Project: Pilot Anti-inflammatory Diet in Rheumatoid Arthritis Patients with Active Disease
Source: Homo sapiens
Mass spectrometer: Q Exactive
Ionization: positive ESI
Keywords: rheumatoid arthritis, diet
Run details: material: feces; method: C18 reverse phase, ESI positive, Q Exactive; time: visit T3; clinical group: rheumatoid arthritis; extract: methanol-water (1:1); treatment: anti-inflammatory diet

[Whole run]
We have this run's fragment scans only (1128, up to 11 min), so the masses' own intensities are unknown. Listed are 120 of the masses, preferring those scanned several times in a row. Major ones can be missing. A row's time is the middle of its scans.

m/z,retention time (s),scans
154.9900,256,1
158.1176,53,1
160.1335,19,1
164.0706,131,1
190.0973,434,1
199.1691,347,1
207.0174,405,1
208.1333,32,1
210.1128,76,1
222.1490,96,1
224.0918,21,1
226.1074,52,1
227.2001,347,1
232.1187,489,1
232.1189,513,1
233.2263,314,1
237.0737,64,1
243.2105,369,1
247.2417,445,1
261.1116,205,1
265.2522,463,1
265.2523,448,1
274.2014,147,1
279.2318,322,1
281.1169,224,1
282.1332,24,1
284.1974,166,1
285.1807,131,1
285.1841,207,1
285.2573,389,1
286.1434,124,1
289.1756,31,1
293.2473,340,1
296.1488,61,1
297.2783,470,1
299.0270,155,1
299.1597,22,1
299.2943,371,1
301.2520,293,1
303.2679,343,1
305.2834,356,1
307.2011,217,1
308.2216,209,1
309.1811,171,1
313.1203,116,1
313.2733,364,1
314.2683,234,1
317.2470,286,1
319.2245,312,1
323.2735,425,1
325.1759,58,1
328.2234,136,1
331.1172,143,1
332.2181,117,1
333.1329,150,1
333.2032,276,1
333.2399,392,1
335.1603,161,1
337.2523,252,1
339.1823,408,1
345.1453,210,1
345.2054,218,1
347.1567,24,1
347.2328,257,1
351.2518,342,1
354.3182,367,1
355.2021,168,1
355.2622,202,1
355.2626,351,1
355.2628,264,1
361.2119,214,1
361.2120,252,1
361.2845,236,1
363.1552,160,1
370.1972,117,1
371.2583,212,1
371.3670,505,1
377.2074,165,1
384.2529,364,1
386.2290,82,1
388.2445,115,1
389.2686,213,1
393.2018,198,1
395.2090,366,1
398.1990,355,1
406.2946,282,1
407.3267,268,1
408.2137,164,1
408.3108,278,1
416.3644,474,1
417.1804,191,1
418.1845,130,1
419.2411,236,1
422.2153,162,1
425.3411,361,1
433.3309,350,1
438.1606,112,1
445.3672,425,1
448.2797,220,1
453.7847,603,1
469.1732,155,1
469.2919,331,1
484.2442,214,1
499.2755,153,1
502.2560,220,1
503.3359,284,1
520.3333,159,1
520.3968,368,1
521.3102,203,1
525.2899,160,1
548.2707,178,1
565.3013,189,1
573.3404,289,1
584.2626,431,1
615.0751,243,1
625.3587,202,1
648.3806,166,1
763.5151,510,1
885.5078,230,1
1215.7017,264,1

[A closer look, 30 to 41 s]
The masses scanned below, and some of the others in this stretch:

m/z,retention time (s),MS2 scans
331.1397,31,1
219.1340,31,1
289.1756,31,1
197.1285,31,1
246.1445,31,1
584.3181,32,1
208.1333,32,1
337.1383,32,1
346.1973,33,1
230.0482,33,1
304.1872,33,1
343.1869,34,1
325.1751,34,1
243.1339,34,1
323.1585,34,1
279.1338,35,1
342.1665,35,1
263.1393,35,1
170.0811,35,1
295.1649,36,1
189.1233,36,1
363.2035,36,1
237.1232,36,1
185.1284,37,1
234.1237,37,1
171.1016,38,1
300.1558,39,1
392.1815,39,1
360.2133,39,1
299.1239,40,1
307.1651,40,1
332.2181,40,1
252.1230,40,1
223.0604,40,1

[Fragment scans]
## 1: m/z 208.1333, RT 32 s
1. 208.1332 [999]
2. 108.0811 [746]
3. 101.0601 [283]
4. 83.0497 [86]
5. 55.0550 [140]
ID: Ion formula C12H18NO2+; adduct and structure open.
Peak assignments: 55.0550 C4H7+; 83.0497 C5H7O+; 101.0601 C5H9O2+; 108.0811 C7H10N+; 208.1332 C12H18NO2+ precursor

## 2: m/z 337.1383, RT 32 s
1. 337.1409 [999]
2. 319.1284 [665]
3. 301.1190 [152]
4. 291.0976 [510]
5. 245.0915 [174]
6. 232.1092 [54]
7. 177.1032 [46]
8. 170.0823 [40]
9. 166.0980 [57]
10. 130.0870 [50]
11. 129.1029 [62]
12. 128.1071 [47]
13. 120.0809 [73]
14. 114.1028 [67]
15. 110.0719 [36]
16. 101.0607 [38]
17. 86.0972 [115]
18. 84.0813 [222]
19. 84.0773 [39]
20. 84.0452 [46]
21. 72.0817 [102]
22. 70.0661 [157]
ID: Tentative composition C16H21N2O6+. This scan alone may not settle the call.
Peak assignments: 70.0661 C4H8N+; 72.0817 C4H10N+; 84.0452 C4H6NO+; 84.0813 C5H10N+; 86.0972 C5H12N+; 101.0607 C5H9O2+; 120.0809 C8H10N+; 128.1071 C7H14NO+; 129.1029 C6H13N2O+; 130.0870 C6H12NO2+; 170.0823 C8H12NO3+; 177.1032 C10H13N2O+; 291.0976 C14H15N2O5+ (loss of C2H6O); 301.1190 C16H17N2O4+ (loss of 2 H2O); 319.1284 C16H19N2O5+ (loss of H2O); 337.1409 C16H21N2O6+ precursor

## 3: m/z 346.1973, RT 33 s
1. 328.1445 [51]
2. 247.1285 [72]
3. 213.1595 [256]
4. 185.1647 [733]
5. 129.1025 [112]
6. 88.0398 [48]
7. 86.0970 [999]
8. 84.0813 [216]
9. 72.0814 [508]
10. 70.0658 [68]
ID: Tentatively Leu-Asp-Val, CC(C)CC(N)C(=O)NC(CC(=O)O)C(=O)NC(C(=O)O)C(C)C or a related isomer (C15H27N3O6, [M+H]+). Class: Polypeptides.
Peak assignments: 70.0658 C4H8N+; 72.0814 C4H10N+; 84.0813 C5H10N+; 86.0970 C5H12N+; 88.0398 C3H6NO2+; 129.1025 C6H13N2O+; 185.1647 C10H21N2O+; 213.1595 C11H21N2O2+; 247.1285 C10H19N2O5+ (loss of C5H9NO)

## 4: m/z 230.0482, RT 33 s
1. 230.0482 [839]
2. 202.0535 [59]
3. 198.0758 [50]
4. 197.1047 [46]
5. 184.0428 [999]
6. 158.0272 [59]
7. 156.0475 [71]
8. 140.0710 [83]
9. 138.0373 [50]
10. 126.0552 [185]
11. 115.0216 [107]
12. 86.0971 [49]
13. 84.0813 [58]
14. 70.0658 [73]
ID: Likely formula C9H11NO4S ([M+H]+, ion C9H12NO4S+). Class: Carboxylic acids and derivatives.
Candidates for C9H11NO4S [M+H]+, with the chance of each: CC1=C(C)C(=O)N(C(CS)C(=O)O)C1=O (in silico) (7%); CC1=C(O)C(=O)C2(C)SCC(C(=O)O)N12 (5%); other (88%)
Peak assignments: 70.0658 C4H8N+; 84.0813 C5H10N+; 115.0216 C5H7OS+; 126.0552 C6H8NO2+; 138.0373 C7H8NS+ (loss of C2H4O4); 140.0710 C7H10NO2+ (loss of C2H2O2S); 156.0475 C7H10NOS+ (loss of C2H2O3); 158.0272 C6H8NO2S+ (loss of C3H4O2); 184.0428 C8H10NO2S+ (loss of CH2O2); 198.0758 C9H12NO4+ (loss of S); 202.0535 C8H12NO3S+ (loss of CO); 230.0482 C9H12NO4S+ precursor

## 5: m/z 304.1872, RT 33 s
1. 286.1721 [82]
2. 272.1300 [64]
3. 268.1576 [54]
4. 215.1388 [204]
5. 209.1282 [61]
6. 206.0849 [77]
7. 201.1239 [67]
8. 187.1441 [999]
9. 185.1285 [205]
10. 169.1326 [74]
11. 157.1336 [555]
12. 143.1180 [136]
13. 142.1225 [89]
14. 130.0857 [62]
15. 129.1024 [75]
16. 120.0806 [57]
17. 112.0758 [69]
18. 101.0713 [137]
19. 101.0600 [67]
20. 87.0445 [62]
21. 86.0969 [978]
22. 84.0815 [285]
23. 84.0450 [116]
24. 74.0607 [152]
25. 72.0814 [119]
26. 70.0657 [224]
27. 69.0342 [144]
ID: Likely formula C13H25N3O5 ([M+H]+, ion C13H26N3O5+). Class: Polypeptides.
Candidates for C13H25N3O5 [M+H]+, with the chance of each: Ile-Ala-Thr, CCC(C)C(N)C(=O)NC(C)C(=O)NC(C(=O)O)C(C)O (23%); Leu-Ala-Thr, CC(C)CC(N)C(=O)NC(C)C(=O)NC(C(=O)O)C(C)O (6%); other (71%)
Peak assignments: 69.0342 C4H5O+; 70.0657 C4H8N+; 72.0814 C4H10N+; 74.0607 C3H8NO+; 84.0450 C4H6NO+; 84.0815 C5H10N+; 86.0969 C5H12N+; 87.0445 C4H7O2+; 101.0600 C5H9O2+; 101.0713 C4H9N2O+; 112.0758 C6H10NO+; 120.0806 C8H10N+; 129.1024 C6H13N2O+; 130.0857 C6H12NO2+; 142.1225 C8H16NO+; 143.1180 C7H15N2O+; 157.1336 C8H17N2O+; 185.1285 C9H17N2O2+; 187.1441 C9H19N2O2+; 201.1239 C9H17N2O3+; 209.1282 C11H17N2O2+; 215.1388 C10H19N2O3+ (loss of C3H7NO2)

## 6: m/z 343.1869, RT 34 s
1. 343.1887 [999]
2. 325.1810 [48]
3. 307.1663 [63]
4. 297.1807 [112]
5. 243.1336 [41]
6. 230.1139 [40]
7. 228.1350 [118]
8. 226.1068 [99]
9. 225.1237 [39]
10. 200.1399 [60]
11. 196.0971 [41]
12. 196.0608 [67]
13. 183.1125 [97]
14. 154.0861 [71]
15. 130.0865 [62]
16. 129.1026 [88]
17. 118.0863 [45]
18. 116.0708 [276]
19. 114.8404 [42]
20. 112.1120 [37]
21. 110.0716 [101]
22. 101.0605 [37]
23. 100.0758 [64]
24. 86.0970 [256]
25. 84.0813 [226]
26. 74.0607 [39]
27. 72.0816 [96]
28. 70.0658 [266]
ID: Tentative composition C16H27N2O6+. This scan alone may not settle the call.
Peak assignments: 70.0658 C4H8N+; 72.0816 C4H10N+; 74.0607 C3H8NO+; 84.0813 C5H10N+; 86.0970 C5H12N+; 100.0758 C5H10NO+; 101.0605 C5H9O2+; 112.1120 C7H14N+; 116.0708 C5H10NO2+; 118.0863 C5H12NO2+; 129.1026 C6H13N2O+; 130.0865 C6H12NO2+; 154.0861 C8H12NO2+; 183.1125 C9H15N2O2+; 196.0608 C9H10NO4+; 196.0971 C10H14NO3+; 225.1237 C11H17N2O3+; 243.1336 C11H19N2O4+; 297.1807 C15H25N2O4+ (loss of CH2O2); 307.1663 C16H23N2O4+ (loss of 2 H2O); 343.1887 C16H27N2O6+ precursor

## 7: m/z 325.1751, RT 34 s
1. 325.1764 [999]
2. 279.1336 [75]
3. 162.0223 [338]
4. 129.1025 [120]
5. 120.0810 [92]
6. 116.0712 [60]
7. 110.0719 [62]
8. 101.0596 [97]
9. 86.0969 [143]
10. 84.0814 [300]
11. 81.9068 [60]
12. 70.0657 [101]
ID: Tentative composition C16H25N2O5+. This scan alone may not settle the call.
Peak assignments: 70.0657 C4H8N+; 84.0814 C5H10N+; 86.0969 C5H12N+; 101.0596 C5H9O2+; 116.0712 C5H10NO2+; 120.0810 C8H10N+; 129.1025 C6H13N2O+; 279.1336 C14H19N2O4+ (loss of C2H6O); 325.1764 C16H25N2O5+ precursor

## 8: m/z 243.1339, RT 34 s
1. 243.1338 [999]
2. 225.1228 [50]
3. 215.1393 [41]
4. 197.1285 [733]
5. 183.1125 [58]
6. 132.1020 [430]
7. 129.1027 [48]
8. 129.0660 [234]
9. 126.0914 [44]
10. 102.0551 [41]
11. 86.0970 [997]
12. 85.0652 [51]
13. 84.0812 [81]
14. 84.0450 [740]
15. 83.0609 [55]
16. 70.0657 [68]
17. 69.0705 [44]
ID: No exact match. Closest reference: Pyroglutamylvaline, CC(C)C(NC(=O)C1CCC(=O)N1)C(=O)O ([M+H]+ 229.1183), shifted by +14.0157 (+CH2). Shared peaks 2, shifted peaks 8. Formula C11H18N2O4, [M+H]+. The formula is firmer than the structure.
Peak assignments: 69.0705 C5H9+; 70.0657 C4H8N+; 84.0450 C4H6NO+; 84.0812 C5H10N+; 86.0970 C5H12N+; 129.0660 C5H9N2O2+; 132.1020 C6H14NO2+; 183.1125 C9H15N2O2+ (loss of C2H4O2); 197.1285 C10H17N2O2+ (loss of CH2O2); 243.1338 C11H19N2O4+ precursor

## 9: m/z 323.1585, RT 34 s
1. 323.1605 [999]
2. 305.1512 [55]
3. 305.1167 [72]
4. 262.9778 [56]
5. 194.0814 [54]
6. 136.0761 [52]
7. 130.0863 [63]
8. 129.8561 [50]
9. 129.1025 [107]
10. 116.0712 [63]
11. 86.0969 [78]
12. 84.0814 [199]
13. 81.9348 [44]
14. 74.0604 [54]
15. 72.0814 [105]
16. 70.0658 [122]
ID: Fragments with one fitting formula: 136.0761 C8H10NO+, 130.0863 C6H12NO2+, 129.1025 C6H13N2O+, 116.0712 C5H10NO2+, 86.0969 C5H12N+, 84.0814 C5H10N+, 74.0604 C3H8NO+, 72.0814 C4H10N+, 70.0658 C4H8N+. Often a marker: 136.0761 (tyrosine immonium), 86.0969 (leucine or isoleucine immonium), 84.0814 (lysine or pipecolate immonium); isomers are possible.

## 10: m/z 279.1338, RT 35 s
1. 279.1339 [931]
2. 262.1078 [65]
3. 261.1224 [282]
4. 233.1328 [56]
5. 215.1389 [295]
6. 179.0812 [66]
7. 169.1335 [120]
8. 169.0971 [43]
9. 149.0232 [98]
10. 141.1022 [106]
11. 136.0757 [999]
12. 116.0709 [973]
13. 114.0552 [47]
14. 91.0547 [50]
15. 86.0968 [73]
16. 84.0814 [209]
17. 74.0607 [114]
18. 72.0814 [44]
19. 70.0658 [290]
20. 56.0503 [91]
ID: Formula C14H18N2O4, ion [M+H]+. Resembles tyrosyl-proline (N1(C(=O)C(N)Cc2ccc(O)cc2)CCCC1C(=O)O) but not peak for peak; possibly an isomer. Belongs to Organic acids and derivatives > Carboxylic acids and derivatives.
Peak assignments: 70.0658 C4H8N+; 72.0814 C4H10N+; 84.0814 C5H10N+; 86.0968 C5H12N+; 91.0547 C7H7+; 114.0552 C5H8NO2+; 116.0709 C5H10NO2+; 136.0757 C8H10NO+; 149.0232 C8H5O3+; 262.1078 C14H16NO4+ (loss of NH3); 279.1339 C14H19N2O4+ precursor

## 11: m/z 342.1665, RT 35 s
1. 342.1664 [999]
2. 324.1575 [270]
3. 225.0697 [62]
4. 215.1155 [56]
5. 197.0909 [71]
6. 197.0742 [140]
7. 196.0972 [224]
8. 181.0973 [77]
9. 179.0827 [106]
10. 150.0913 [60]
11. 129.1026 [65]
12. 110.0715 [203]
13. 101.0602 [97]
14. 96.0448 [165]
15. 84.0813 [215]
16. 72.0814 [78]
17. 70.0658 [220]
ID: Losses from the precursor: H2O to 324.1575. Fragments with one fitting formula: 150.0913 C9H12NO+, 129.1026 C6H13N2O+, 110.0715 C5H8N3+, 101.0602 C5H9O2+, 96.0448 C5H6NO+, 84.0813 C5H10N+, 72.0814 C4H10N+, 70.0658 C4H8N+. Often a marker: 110.0715 (histidine immonium), 84.0813 (lysine or pipecolate immonium), 70.0658 (proline immonium); isomers are possible. Tentative formulas, best first: C18H25NNaO4+, score 0.11.

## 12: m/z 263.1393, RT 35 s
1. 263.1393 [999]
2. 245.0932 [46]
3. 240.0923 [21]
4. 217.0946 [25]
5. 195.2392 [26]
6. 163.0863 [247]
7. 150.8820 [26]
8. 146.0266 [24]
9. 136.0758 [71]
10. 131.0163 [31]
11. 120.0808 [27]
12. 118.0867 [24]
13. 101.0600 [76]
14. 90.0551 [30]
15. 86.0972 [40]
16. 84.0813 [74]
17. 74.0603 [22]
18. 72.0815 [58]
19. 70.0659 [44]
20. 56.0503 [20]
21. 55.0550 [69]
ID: Ion formula C14H19N2O3+; adduct and structure open.
Peak assignments: 55.0550 C4H7+; 56.0503 C3H6N+; 70.0659 C4H8N+; 72.0815 C4H10N+; 74.0603 C3H8NO+; 84.0813 C5H10N+; 86.0972 C5H12N+; 90.0551 C3H8NO2+; 101.0600 C5H9O2+; 118.0867 C5H12NO2+; 120.0808 C8H10N+; 136.0758 C8H10NO+; 163.0863 C9H11N2O+; 263.1393 C14H19N2O3+ precursor

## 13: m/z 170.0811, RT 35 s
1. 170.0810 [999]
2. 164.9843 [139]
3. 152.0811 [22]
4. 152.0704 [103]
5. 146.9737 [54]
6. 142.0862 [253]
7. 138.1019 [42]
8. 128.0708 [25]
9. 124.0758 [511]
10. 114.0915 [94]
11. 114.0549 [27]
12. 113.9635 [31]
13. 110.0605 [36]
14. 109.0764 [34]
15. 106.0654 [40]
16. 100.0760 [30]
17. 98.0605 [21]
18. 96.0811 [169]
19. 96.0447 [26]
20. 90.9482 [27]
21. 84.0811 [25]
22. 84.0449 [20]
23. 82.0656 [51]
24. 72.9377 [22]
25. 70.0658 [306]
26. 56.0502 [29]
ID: Ion formula C8H12NO3+; adduct and structure open.
Candidates for C8H11NO3 [M+H]+, with the chance of each: CC1OC(=O)C2CCCN2C1=O (13%); other (87%)
Peak assignments: 56.0502 C3H6N+; 70.0658 C4H8N+; 82.0656 C5H8N+ (loss of C3H4O3); 84.0449 C4H6NO+ (loss of C4H6O2); 84.0811 C5H10N+ (loss of C3H2O3); 96.0447 C5H6NO+ (loss of C3H6O2); 96.0811 C6H10N+ (loss of C2H2O3); 98.0605 C5H8NO+ (loss of C3H4O2); 100.0760 C5H10NO+ (loss of C3H2O2); 106.0654 C7H8N+ (loss of CH2O2 + H2O); 110.0605 C6H8NO+ (loss of C2H4O2); 114.0549 C5H8NO2+ (loss of C3H4O); 114.0915 C6H12NO+ (loss of C2O2); 124.0758 C7H10NO+ (loss of CH2O2); 128.0708 C6H10NO2+ (loss of C2H2O); 142.0862 C7H12NO2+ (loss of CO); 152.0704 C8H10NO2+ (loss of H2O); 170.0810 C8H12NO3+ precursor

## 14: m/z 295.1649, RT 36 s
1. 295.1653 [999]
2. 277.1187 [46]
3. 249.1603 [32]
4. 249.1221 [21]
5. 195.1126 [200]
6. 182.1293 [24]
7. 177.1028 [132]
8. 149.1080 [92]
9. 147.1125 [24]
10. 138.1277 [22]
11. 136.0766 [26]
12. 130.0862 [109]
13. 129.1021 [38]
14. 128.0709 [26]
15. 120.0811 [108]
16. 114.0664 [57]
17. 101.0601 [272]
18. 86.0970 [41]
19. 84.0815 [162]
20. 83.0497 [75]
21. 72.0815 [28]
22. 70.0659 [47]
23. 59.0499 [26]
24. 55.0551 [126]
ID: Tentative composition C15H23N2O4+.
Peak assignments: 55.0551 C4H7+; 59.0499 C3H7O+; 70.0659 C4H8N+; 72.0815 C4H10N+; 83.0497 C5H7O+; 84.0815 C5H10N+; 86.0970 C5H12N+; 101.0601 C5H9O2+; 120.0811 C8H10N+; 128.0709 C6H10NO2+; 129.1021 C6H13N2O+; 130.0862 C6H12NO2+; 136.0766 C8H10NO+; 138.1277 C9H16N+; 147.1125 C6H15N2O2+; 149.1080 C9H13N2+; 177.1028 C10H13N2O+; 195.1126 C10H15N2O2+; 249.1603 C14H21N2O2+ (loss of CH2O2); 295.1653 C15H23N2O4+ precursor

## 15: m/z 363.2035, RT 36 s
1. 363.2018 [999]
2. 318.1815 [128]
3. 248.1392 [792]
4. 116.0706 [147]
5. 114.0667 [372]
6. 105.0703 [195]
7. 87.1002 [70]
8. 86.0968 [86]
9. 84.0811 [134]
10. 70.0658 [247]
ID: Fragments with one fitting formula: 116.0706 C5H10NO2+, 114.0667 C4H8N3O+, 105.0703 C8H9+, 86.0968 C5H12N+, 84.0811 C5H10N+, 70.0658 C4H8N+. Often a marker: 84.0811 (lysine or pipecolate immonium), 70.0658 (proline immonium); isomers are possible.

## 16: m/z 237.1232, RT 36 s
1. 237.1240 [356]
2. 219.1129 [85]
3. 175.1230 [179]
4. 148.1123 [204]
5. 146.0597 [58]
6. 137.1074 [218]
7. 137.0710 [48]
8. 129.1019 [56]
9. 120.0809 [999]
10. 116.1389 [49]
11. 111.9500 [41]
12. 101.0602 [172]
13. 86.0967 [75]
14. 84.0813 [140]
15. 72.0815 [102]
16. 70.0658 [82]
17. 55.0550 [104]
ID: Likely formula C12H16N2O3 ([M+H]+, ion C12H17N2O3+).
Peak assignments: 55.0550 C4H7+; 70.0658 C4H8N+; 72.0815 C4H10N+; 84.0813 C5H10N+; 86.0967 C5H12N+; 101.0602 C5H9O2+; 120.0809 C8H10N+; 129.1019 C6H13N2O+; 137.0710 C7H9N2O+; 137.1074 C8H13N2+; 146.0597 C9H8NO+ (loss of C3H9NO2); 148.1123 C10H14N+ (loss of C2H3NO3); 175.1230 C11H15N2+ (loss of CH2O3); 219.1129 C12H15N2O2+ (loss of H2O); 237.1240 C12H17N2O3+ precursor

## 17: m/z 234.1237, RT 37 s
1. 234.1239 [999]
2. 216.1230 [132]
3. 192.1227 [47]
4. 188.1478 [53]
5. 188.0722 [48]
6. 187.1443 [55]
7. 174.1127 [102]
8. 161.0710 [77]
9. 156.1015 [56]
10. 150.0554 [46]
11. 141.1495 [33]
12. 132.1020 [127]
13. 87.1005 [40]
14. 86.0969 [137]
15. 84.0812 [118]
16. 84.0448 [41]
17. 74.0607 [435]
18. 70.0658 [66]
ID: Tentative composition C12H16N3O2+. The call may need more than this one scan.
Peak assignments: 70.0658 C4H8N+; 74.0607 C3H8NO+; 84.0448 C4H6NO+; 84.0812 C5H10N+; 86.0969 C5H12N+; 150.0554 C8H8NO2+ (loss of C4H8N2); 156.1015 C8H14NO2+ (loss of C4H2N2); 161.0710 C9H9N2O+ (loss of C3H7NO); 234.1239 C12H16N3O2+ precursor

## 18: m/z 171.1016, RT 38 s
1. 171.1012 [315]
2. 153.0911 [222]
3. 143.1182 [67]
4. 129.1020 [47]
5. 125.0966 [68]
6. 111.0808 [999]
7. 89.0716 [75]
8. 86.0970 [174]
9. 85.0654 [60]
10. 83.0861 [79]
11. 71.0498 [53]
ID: Losses from the precursor: H2O to 153.0911, C2H4O2 to 111.0808. Fragments with one fitting formula: 125.0966 C8H13O+, 111.0808 C7H11O+, 85.0654 C5H9O+, 83.0861 C6H11+, 71.0498 C4H7O+.

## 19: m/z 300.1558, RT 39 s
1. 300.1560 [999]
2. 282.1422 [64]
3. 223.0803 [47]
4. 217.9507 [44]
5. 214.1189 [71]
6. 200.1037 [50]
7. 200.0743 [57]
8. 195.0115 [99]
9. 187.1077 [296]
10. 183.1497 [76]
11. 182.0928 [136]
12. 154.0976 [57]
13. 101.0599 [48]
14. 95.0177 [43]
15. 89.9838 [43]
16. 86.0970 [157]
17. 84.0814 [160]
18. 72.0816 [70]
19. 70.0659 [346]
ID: Tentative composition C13H22N3O5+. This scan alone may not settle the call.
Peak assignments: 70.0659 C4H8N+; 72.0816 C4H10N+; 84.0814 C5H10N+; 86.0970 C5H12N+; 101.0599 C5H9O2+; 154.0976 C7H12N3O+; 182.0928 C8H12N3O2+; 183.1497 C10H19N2O+; 187.1077 C8H15N2O3+; 200.1037 C8H14N3O3+; 214.1189 C9H16N3O3+ (loss of C4H6O2); 300.1560 C13H22N3O5+ precursor

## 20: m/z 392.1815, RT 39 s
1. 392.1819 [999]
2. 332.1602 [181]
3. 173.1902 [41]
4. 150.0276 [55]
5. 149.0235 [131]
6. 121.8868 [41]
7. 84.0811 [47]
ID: Likely formula C19H25N3O6 ([M+H]+, ion C19H26N3O6+). Class: Carboxylic acids and derivatives. This scan alone may not settle the call.
Candidates for C19H25N3O6 [M+H]+, with the chance of each: NC(Cc1ccc(O)cc1)C(=O)N1CCCC1C(=O)N1CC(O)CC1C(=O)O (in silico) (17%); other (83%)
Peak assignments: 84.0811 C5H10N+; 149.0235 C8H5O3+; 332.1602 C17H22N3O4+ (loss of C2H4O2); 392.1819 C19H26N3O6+ precursor

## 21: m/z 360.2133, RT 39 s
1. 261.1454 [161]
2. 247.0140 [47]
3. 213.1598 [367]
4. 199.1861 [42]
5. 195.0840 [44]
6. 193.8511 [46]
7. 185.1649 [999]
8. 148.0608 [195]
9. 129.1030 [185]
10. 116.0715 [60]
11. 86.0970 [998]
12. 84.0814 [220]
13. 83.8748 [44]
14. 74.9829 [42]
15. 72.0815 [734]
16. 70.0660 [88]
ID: Likely formula C16H29N3O6 ([M+H]+, ion C16H30N3O6+). Class: Polypeptides.
Candidates for C16H29N3O6 [M+H]+, with the chance of each: Val-Ile-Glu, CCC(C)C(NC(=O)C(N)C(C)C)C(=O)NC(CCC(=O)O)C(=O)O (6%); Leu-Val-Glu, CC(C)CC(N)C(=O)NC(C(=O)NC(CCC(=O)O)C(=O)O)C(C)C (4%); Ile-Val-Glu, CCC(C)C(N)C(=O)NC(C(=O)NC(CCC(=O)O)C(=O)O)C(C)C (4%); other (86%)
Peak assignments: 70.0660 C4H8N+; 72.0815 C4H10N+; 84.0814 C5H10N+; 86.0970 C5H12N+; 116.0715 C5H10NO2+; 129.1030 C6H13N2O+; 148.0608 C5H10NO4+; 185.1649 C10H21N2O+; 213.1598 C11H21N2O2+; 261.1454 C11H21N2O5+ (loss of C5H9NO)

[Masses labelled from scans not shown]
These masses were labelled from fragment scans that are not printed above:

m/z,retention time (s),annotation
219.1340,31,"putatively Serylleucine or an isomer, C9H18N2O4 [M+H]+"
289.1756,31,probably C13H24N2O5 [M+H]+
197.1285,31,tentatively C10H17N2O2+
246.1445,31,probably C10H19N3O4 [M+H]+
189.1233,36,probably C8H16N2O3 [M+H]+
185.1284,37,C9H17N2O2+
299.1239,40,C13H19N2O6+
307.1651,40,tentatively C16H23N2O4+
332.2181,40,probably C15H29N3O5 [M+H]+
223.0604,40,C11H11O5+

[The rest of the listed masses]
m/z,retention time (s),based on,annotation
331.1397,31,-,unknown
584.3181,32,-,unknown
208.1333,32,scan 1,C12H18NO2+
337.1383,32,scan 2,tentatively C16H21N2O6+
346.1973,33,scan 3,"tentatively Leu-Asp-Val or an isomer, C15H27N3O6 [M+H]+"
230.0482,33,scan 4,probably C9H11NO4S [M+H]+
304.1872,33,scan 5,probably C13H25N3O5 [M+H]+
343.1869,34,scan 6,tentatively C16H27N2O6+
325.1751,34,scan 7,tentatively C16H25N2O5+
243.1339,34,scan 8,probably C11H18N2O4 [M+H]+
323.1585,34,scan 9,unknown
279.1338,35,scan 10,"tentatively tyrosyl-proline or an isomer, C14H18N2O4 [M+H]+"
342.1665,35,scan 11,unknown
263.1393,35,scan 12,C14H19N2O3+
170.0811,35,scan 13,C8H12NO3+
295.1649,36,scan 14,tentatively C15H23N2O4+
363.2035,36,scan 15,unknown
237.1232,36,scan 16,probably C12H16N2O3 [M+H]+
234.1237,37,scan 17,tentatively C12H16N3O2+
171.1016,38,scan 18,unknown
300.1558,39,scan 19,tentatively C13H22N3O5+
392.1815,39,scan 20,probably C19H25N3O6 [M+H]+
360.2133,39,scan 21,probably C16H29N3O6 [M+H]+
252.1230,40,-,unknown